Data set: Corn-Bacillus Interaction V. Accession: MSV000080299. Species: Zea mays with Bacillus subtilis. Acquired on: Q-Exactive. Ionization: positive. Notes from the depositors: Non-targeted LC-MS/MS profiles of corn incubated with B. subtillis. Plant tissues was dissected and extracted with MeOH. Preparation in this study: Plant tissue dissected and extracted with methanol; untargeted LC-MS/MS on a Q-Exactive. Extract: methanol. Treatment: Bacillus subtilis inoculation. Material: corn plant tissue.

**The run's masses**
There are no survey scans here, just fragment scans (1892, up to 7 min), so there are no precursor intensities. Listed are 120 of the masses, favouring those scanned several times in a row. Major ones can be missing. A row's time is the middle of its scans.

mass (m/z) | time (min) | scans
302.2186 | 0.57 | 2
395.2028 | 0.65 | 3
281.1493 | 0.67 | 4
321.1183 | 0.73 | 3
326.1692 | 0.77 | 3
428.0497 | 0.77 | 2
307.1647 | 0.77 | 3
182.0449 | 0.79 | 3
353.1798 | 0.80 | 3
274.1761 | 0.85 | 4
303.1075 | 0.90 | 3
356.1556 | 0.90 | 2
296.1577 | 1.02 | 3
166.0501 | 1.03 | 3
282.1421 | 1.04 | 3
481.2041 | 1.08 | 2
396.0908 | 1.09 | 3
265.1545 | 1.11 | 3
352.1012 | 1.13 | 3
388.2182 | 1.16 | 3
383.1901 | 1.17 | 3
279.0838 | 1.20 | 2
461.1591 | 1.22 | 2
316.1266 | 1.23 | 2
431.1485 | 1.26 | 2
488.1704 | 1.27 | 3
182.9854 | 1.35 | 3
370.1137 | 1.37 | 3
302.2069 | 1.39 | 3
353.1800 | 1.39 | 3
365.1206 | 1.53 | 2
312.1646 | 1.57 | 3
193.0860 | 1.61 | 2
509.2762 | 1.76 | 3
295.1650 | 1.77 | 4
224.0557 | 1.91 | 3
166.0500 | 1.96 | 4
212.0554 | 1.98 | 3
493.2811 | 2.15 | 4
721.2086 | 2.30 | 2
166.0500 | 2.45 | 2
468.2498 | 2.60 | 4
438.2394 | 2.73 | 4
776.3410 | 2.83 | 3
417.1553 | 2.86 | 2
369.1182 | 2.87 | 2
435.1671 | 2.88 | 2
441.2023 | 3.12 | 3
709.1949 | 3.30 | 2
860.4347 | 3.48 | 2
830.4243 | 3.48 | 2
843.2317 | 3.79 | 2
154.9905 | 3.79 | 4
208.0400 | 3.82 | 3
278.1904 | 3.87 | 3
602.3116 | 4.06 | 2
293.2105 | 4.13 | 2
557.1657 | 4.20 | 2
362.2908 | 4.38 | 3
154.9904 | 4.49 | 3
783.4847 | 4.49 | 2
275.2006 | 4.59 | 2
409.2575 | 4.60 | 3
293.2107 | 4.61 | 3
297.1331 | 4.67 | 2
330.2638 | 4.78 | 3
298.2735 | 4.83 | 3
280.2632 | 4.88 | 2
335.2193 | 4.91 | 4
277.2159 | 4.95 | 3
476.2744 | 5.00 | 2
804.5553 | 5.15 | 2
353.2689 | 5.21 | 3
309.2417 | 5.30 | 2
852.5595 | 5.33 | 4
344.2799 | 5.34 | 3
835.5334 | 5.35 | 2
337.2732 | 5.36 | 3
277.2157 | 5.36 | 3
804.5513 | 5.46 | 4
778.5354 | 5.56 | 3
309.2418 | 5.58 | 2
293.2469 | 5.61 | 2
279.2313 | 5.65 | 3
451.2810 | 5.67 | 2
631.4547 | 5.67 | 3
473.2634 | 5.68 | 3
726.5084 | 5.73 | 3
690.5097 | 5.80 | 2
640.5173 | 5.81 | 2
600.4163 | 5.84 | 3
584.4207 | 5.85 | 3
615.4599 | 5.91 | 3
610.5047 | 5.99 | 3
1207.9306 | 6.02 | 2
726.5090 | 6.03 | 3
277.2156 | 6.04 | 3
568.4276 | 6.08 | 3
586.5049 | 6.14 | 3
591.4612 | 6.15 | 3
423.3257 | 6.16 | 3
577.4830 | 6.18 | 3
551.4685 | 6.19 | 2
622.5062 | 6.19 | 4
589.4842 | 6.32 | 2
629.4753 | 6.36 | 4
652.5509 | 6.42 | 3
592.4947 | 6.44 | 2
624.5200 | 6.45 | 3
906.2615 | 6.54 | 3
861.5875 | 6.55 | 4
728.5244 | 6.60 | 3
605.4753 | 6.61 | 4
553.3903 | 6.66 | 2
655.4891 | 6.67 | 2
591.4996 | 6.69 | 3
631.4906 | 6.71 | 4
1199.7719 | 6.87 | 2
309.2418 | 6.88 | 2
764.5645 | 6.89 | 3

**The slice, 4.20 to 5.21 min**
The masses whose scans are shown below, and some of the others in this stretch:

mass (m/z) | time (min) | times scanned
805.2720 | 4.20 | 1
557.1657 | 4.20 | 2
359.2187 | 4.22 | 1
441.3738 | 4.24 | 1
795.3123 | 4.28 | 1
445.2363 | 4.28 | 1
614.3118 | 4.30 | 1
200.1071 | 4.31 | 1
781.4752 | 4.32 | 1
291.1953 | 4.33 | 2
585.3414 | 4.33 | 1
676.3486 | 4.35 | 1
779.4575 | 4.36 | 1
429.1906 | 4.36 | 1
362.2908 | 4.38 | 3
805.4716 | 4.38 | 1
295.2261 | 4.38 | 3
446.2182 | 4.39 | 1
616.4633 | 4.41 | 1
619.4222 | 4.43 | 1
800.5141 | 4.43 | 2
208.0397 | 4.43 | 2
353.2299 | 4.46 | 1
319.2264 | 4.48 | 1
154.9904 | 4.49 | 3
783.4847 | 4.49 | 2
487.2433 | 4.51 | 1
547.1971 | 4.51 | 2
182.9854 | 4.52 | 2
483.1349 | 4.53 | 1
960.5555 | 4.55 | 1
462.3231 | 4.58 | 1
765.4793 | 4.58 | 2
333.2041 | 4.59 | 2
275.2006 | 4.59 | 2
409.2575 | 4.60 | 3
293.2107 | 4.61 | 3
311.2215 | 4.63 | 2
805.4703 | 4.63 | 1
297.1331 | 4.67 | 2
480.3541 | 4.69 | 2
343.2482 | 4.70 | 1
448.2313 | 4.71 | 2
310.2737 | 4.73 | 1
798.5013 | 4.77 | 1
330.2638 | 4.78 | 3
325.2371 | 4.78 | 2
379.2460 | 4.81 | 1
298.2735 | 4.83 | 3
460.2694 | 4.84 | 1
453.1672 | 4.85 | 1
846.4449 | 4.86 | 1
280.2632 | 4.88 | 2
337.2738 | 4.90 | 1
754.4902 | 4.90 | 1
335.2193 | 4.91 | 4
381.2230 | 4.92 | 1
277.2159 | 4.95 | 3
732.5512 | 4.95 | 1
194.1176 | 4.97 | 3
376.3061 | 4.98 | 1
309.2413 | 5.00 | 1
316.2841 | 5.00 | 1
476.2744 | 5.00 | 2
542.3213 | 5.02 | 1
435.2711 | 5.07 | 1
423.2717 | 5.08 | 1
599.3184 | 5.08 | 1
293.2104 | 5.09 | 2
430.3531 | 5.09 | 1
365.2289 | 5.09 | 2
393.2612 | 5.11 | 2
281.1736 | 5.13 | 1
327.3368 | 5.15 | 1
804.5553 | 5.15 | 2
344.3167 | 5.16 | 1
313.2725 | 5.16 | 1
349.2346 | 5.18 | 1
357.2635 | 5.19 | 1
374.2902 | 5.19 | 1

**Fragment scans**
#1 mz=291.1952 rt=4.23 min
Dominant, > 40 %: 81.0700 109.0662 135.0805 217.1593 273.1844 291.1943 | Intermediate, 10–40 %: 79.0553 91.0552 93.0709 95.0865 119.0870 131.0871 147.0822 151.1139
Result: Composition C18H27O3+; not identified further. This scan alone may not settle the call.

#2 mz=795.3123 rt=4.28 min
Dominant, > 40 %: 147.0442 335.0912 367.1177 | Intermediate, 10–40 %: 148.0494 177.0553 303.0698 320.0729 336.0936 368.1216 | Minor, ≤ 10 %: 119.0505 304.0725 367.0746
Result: Best ion formula, uncertain: C44H47N2O12+. (p = 0.61).
Fragment ions:
- 147.0442 = C9H7O2+
- 177.0553 = C10H9O3+
- 303.0698 = C12H15O9+
- 320.0729 = C12H16O10+•
- 335.0912 = C20H15O5+
- 367.1177 = C21H19O6+

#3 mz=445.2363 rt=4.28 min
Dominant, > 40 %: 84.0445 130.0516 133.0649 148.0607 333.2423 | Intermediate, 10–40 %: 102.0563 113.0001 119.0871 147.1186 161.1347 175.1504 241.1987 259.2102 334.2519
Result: Small ions: 84.0445 C4H6NO+. Possible markers: 84.0445 (glutamate or glutamine fragment).

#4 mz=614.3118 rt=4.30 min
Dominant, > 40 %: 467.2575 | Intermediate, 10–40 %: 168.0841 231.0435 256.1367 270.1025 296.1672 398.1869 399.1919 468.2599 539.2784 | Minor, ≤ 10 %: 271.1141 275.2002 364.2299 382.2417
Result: Ion C29H48N3O9S+, likely [M+H]+ of C29H47N3O9S; structure open. (p = 0.73). Class: Carboxylic acids and derivatives. This ion alone may not settle the call.
Fragment ions:
- 168.0841 = C9H14NS+
- 256.1367 = C13H22NO2S+
- 270.1025 = C18H12N3+
- 275.2002 = C18H27O2+
- 296.1672 = C16H26NO2S+
- 364.2299 = C21H34NO2S+
- 467.2575 = C24H39N2O5S+
- 539.2784 = C27H43N2O7S+

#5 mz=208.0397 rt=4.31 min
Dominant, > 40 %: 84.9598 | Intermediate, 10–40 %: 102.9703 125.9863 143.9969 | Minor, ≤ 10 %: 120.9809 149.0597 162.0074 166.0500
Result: Probably not a sample metabolite as such: calcium adduct ion, CaC7H10N3O2+. (p = 0.80)

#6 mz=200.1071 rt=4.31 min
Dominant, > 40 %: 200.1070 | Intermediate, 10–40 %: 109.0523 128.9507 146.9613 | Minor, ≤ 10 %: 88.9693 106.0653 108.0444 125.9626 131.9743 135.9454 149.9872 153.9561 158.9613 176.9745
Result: Ion C13H14NO+, likely [M+H]+ of C13H13NO; structure open.

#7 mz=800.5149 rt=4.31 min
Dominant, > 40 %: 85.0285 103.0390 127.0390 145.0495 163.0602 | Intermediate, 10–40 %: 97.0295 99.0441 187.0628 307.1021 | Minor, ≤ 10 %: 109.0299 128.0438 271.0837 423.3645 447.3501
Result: Ion C42H74NO13+, likely [M+NH4]+ of C42H70O13; structure open. (p = 0.96).
Fragment ions:
- 85.0285 = C4H5O2+
- 99.0441 = C5H7O2+
- 103.0390 = C4H7O3+
- 127.0390 = C6H7O3+
- 145.0495 = C6H9O4+
- 163.0602 = C6H11O5+
- 187.0628 = C11H9NO2+•
- 307.1021 = C12H19O9+
- 423.3645 = C30H47O+

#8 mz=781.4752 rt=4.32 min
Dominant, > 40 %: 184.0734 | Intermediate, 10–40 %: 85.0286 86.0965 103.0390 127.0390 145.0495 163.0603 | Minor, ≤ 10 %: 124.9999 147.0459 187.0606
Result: Small ions: 103.0390 C4H7O3+, 86.0965 C5H12N+, 85.0286 C4H5O2+.

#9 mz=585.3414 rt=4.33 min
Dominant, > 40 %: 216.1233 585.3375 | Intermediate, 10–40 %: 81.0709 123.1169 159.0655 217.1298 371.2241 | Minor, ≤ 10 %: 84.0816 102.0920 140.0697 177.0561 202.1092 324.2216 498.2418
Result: Best ion formula, uncertain: C29H49N2O10+. (p = 0.58).
Fragment ions:
- 81.0709 = C6H9+
- 84.0816 = C5H10N+
- 102.0920 = C5H12NO+
- 123.1169 = C9H15+
- 140.0697 = C7H10NO2+
- 159.0655 = C7H11O4+
- 216.1233 = C10H18NO4+
- 585.3375 = C29H49N2O10+ precursor

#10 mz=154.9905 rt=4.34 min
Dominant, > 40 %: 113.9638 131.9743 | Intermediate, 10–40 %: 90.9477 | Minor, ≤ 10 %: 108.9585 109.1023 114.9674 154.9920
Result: Likely inorganic or metal-containing ion. (p = 0.80)

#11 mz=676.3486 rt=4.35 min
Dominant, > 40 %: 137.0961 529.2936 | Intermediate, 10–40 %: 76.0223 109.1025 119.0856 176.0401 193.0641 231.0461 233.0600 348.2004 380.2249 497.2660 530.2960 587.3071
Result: Best ion formula, uncertain: C31H54N3O11S+. (p = 0.63).
Fragment ions:
- 76.0223 = C2H6NS+
- 119.0856 = C9H11+
- 137.0961 = C9H13O+
- 176.0401 = C9H8N2S+•
- 380.2249 = C21H34NO3S+

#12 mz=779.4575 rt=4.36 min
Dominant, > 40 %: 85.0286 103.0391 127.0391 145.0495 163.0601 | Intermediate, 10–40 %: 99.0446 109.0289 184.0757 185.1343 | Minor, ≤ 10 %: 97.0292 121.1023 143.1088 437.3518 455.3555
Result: Ion C42H67O13+, likely [M+H]+ of C42H66O13; structure open. (p = 0.75).
Fragment ions:
- 85.0286 = C4H5O2+
- 97.0292 = C5H5O2+
- 99.0446 = C5H7O2+
- 103.0391 = C4H7O3+
- 109.0289 = C6H5O2+
- 127.0391 = C6H7O3+
- 145.0495 = C6H9O4+
- 163.0601 = C6H11O5+

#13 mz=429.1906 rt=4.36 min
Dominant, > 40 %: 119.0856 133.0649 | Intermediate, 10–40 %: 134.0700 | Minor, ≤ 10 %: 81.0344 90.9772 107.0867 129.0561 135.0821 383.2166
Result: Best ion formula, uncertain: C24H29O7+. This scan alone may not settle the call. (p = 0.73).
Fragment ions:
- 81.0344 = C5H5O+
- 119.0856 = C9H11+
- 133.0649 = C9H9O+

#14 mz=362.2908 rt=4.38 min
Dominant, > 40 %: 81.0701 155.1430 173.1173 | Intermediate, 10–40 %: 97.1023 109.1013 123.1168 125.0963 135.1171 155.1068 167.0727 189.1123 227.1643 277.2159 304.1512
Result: Tentatively the lipid FA 19:1;O3 (C19H36O5, [M+NH4]+). (p = 0.68).
Fragment ions:
- 81.0701 = C6H9+
- 109.1013 = C8H13+
- 123.1168 = C9H15+
- 125.0963 = C8H13O+
- 135.1171 = C10H15+
- 155.1068 = C9H15O2+
- 155.1430 = C10H19O+
- 173.1173 = C9H17O3+
- 189.1123 = C9H17O4+
- 277.2159 = C18H29O2+

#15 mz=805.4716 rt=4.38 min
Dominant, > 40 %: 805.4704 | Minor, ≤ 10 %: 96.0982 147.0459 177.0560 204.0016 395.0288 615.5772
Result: Appears at about the same time as scan 7, and the two masses fit one molecule, C42H70O13, as [M+NH4]+ there and [M+Na]+ here. The ion is then C42H70NaO13+.

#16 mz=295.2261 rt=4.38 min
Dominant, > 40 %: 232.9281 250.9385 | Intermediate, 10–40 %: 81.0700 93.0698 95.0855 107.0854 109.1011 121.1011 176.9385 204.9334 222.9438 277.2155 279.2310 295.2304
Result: Best ion formula, uncertain: C18H31O3+. Some main peaks are unassigned, so the spectrum may be mixed.

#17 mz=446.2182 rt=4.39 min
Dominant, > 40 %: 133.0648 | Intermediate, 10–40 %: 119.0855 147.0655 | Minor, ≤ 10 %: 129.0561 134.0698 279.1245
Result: Best ion formula, uncertain: C24H32NO7+. This ion alone may not settle the call. (p = 0.59).
Fragment ions:
- 119.0855 = C9H11+
- 133.0648 = C9H9O+
- 147.0655 = C6H11O4+
- 279.1245 = C15H19O5+

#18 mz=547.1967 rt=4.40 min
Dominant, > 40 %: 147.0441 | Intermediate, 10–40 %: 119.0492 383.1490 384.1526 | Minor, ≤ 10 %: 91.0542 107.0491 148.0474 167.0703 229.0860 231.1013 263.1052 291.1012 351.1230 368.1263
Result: Ion C31H31O9+, likely [M+H]+ of C31H30O9; structure open. (p = 0.75).
Fragment ions:
- 91.0542 = C7H7+
- 107.0491 = C7H7O+
- 119.0492 = C8H7O+
- 147.0441 = C9H7O2+
- 167.0703 = C9H11O3+
- 229.0860 = C14H13O3+
- 231.1013 = C14H15O3+
- 263.1052 = C18H15O2+
- 291.1012 = C19H15O3+
- 351.1230 = C21H19O5+
- 383.1490 = C22H23O6+

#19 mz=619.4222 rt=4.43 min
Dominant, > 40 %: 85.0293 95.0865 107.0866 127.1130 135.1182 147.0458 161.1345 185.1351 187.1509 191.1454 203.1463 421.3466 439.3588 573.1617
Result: Neutral losses: C6H12O6 to 439.3588. Small ions: 95.0865 C7H11+, 85.0293 C4H5O2+.

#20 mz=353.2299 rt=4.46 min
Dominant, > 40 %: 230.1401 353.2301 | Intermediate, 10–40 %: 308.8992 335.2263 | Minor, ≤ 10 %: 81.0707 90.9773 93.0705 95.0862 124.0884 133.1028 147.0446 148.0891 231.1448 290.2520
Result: Best ion formula, uncertain: C18H34NaO5+.

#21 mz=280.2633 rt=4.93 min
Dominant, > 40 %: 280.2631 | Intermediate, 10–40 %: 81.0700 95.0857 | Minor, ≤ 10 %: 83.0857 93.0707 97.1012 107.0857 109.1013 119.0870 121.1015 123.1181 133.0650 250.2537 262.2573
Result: Likely the lipid FA 18:2 amide (C18H33NO, [M+H]+). (p = 0.71).
Fragment ions:
- 81.0700 = C6H9+
- 83.0857 = C6H11+
- 93.0707 = C7H9+
- 95.0857 = C7H11+
- 97.1012 = C7H13+
- 107.0857 = C8H11+
- 109.1013 = C8H13+
- 121.1015 = C9H13+
- 250.2537 = C17H32N+
- 280.2631 = C18H34NO+ precursor

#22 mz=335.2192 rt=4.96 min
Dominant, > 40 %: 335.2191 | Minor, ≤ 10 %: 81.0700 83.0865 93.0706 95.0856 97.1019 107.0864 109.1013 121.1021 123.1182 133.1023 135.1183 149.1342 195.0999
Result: Ion C18H32NaO4+, likely [M+Na]+ of C18H32O4; structure open. (p = 0.87).
Fragment ions:
- 81.0700 = C6H9+
- 83.0865 = C6H11+
- 93.0706 = C7H9+
- 95.0856 = C7H11+
- 97.1019 = C7H13+
- 107.0864 = C8H11+
- 109.1013 = C8H13+
- 121.1021 = C9H13+
- 195.0999 = C9H16NaO3+
- 335.2191 = C18H32NaO4+ precursor

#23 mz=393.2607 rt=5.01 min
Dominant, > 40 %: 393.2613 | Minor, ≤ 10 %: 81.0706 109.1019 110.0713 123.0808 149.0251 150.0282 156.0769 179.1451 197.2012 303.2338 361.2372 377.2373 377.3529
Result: Best ion formula, uncertain: C23H37O5+. This scan alone may not settle the call.

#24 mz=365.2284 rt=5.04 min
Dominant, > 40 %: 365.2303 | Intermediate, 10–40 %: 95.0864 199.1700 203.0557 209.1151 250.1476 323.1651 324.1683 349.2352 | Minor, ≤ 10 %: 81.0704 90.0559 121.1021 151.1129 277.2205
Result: Best ion formula, uncertain: C19H34NaO5+. This scan alone may not settle the call.

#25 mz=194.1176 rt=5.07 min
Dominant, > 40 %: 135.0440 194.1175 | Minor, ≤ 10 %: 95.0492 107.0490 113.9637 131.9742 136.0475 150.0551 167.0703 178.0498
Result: Best ion formula, uncertain: C11H16NO2+. (p = 0.79).
Fragment ions:
- 95.0492 = C6H7O+
- 107.0490 = C7H7O+
- 135.0440 = C8H7O2+
- 150.0551 = C8H8NO2+
- 194.1175 = C11H16NO2+ precursor

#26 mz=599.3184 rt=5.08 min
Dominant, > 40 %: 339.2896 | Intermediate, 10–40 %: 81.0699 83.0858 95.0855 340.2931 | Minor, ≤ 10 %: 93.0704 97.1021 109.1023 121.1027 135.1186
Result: [M+H]+ of LPI 18:1, C27H51O12P. (p = 0.92).
Fragment ions:
- 81.0699 = C6H9+
- 83.0858 = C6H11+
- 93.0704 = C7H9+
- 95.0855 = C7H11+
- 97.1021 = C7H13+
- 339.2896 = C21H39O3+

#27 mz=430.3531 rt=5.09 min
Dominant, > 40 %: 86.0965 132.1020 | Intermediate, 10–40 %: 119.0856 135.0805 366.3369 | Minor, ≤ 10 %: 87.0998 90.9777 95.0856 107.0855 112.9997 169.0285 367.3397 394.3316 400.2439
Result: Ion C24H48NO5+, likely [M+H]+ of C24H47NO5; structure open. (p = 0.96). Class: Carboxylic acids and derivatives.
Ranked candidates for C24H47NO5 [M+H]+:
- CCCCCCCCC(O)C(O)CCCCCCCC(=O)NC(CC(C)C)C(=O)O (in silico) 13%
- CCCCCCCCC(O)C(O)CCCCCCCC(=O)NC(C(=O)O)C(C)CC (in silico) 5%
- none of these 82%
Fragment ions:
- 86.0965 = C5H12N+
- 95.0856 = C7H11+
- 107.0855 = C8H11+
- 119.0856 = C9H11+
- 132.1020 = C6H14NO2+
- 135.0805 = C9H11O+
- 366.3369 = C23H44NO2+
- 394.3316 = C24H44NO3+

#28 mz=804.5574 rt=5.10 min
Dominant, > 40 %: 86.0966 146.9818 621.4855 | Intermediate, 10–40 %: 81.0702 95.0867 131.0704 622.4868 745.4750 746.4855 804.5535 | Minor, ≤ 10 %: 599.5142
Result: Small ions: 86.0966 C5H12N+, 81.0702 C6H9+. Possible markers: 86.0966 (leucine or isoleucine immonium).

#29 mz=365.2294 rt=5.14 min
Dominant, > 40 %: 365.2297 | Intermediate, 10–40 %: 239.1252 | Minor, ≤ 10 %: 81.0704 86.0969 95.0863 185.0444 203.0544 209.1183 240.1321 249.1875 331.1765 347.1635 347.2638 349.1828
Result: Small ions: 95.0863 C7H11+, 86.0969 C5H12N+, 81.0704 C6H9+.

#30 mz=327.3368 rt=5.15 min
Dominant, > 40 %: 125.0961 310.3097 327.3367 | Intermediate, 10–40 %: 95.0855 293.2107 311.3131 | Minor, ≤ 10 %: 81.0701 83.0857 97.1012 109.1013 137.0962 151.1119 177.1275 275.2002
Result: Level 4: C20H42N2O | [M+H]+.
Fragment ions:
- 81.0701 = C6H9+
- 83.0857 = C6H11+
- 95.0855 = C7H11+
- 97.1012 = C7H13+
- 109.1013 = C8H13+
- 125.0961 = C8H13O+
- 137.0962 = C9H13O+
- 151.1119 = C10H15O+
- 310.3097 = C20H40NO+
- 327.3367 = C20H43N2O+ precursor

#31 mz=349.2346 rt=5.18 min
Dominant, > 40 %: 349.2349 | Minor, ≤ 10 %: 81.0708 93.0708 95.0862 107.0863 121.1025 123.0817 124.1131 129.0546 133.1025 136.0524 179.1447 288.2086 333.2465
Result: Ion C19H34NaO4+, likely [M+Na]+ of C19H34O4; structure open. (p = 0.92). Class: Fatty Acyls. This ion alone may not settle the call.
Fragment ions:
- 81.0708 = C6H9+
- 93.0708 = C7H9+
- 95.0862 = C7H11+
- 107.0863 = C8H11+
- 129.0546 = C6H9O3+
- 136.0524 = C8H8O2+•
- 349.2349 = C19H34NaO4+ precursor

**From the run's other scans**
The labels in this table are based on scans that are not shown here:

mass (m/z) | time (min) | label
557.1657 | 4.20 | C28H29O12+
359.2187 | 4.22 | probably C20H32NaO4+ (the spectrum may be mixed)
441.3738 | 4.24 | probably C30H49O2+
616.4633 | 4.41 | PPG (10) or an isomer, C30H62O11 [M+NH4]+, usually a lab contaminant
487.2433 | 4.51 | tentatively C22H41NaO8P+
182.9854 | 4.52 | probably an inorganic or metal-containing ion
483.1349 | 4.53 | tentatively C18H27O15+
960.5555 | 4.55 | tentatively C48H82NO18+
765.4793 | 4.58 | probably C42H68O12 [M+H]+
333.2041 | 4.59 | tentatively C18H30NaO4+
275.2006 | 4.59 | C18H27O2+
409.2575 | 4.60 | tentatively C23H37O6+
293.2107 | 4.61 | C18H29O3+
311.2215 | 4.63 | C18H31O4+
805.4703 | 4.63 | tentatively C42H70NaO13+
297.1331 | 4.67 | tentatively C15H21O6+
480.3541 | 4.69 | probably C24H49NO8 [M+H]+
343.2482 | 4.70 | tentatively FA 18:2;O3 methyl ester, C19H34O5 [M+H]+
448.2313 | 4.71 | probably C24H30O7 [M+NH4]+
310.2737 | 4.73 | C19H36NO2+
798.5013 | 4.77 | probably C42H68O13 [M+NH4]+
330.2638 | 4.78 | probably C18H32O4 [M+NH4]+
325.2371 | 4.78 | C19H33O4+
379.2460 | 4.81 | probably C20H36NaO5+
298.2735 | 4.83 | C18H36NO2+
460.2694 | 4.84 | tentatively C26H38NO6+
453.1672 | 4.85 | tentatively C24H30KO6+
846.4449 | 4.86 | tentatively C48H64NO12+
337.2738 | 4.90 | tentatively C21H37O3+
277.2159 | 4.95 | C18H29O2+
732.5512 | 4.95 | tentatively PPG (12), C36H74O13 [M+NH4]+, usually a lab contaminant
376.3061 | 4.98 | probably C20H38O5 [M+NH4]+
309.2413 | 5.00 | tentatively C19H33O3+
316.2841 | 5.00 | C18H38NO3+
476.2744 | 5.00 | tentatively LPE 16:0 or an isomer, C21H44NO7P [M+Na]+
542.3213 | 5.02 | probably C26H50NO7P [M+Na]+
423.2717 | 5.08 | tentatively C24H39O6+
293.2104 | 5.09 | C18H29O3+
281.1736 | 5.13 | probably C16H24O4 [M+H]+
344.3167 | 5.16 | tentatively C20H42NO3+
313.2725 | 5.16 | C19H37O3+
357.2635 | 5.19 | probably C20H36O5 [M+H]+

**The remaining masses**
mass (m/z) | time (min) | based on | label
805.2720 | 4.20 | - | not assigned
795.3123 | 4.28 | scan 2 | tentatively C44H47N2O12+
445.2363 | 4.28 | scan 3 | not assigned
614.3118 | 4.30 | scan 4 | probably C29H47N3O9S [M+H]+
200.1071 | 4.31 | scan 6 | probably C13H13NO [M+H]+
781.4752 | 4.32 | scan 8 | not assigned
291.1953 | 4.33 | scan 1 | probably C18H27O3+
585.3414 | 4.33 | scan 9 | tentatively C29H49N2O10+
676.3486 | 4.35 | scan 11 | tentatively C31H54N3O11S+
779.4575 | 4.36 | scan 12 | probably C42H66O13 [M+H]+
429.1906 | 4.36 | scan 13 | tentatively C24H29O7+
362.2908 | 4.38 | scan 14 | tentatively FA 19:1;O3, C19H36O5 [M+NH4]+
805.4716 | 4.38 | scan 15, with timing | probably [M+Na]+ of the molecule that gives 800.5141 (C42H70O13)
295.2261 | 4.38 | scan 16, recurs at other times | tentatively C18H31O3+ (the spectrum may be mixed) (perhaps background, or a peak's tail)
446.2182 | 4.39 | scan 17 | tentatively C24H32NO7+
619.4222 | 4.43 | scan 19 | not assigned
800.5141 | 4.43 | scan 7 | probably C42H70O13 [M+NH4]+
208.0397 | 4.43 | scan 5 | probably a calcium adduct ion
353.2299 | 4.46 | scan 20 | tentatively C18H34NaO5+
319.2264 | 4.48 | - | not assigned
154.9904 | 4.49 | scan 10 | probably an inorganic or metal-containing ion
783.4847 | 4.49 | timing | probably [M+H]+ of the molecule that gives 800.5141 (C42H70O13)
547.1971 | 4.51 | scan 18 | probably C31H30O9 [M+H]+
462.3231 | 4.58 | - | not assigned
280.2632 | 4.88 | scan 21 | likely FA 18:2 amide, C18H33NO [M+H]+
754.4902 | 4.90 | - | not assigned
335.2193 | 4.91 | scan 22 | probably C18H32O4 [M+Na]+
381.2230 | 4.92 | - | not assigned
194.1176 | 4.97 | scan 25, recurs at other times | tentatively C11H16NO2+ (perhaps background, or a peak's tail)
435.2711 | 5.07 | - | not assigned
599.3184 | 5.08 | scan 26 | LPI 18:1, C27H51O12P [M+H]+
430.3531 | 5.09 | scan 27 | probably C24H47NO5 [M+H]+
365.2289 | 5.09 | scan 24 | tentatively C19H34NaO5+
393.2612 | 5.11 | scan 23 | tentatively C23H37O5+
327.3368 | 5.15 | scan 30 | probably C20H42N2O [M+H]+
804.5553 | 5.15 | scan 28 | not assigned
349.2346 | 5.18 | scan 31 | probably C19H34O4 [M+Na]+
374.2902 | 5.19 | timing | probably [M+NH4]+ of the molecule that gives 357.2635 (C20H36O5)

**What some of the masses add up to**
- At 4.43 min, 3 masses probably come from one molecule, C42H70O13: 800.5141 [M+NH4]+, 783.4847 [M+H]+ and 805.4716 [M+Na]+.
- At 5.19 min, 2 masses probably come from one molecule, C20H36O5: 357.2635 [M+H]+ and 374.2902 [M+NH4]+.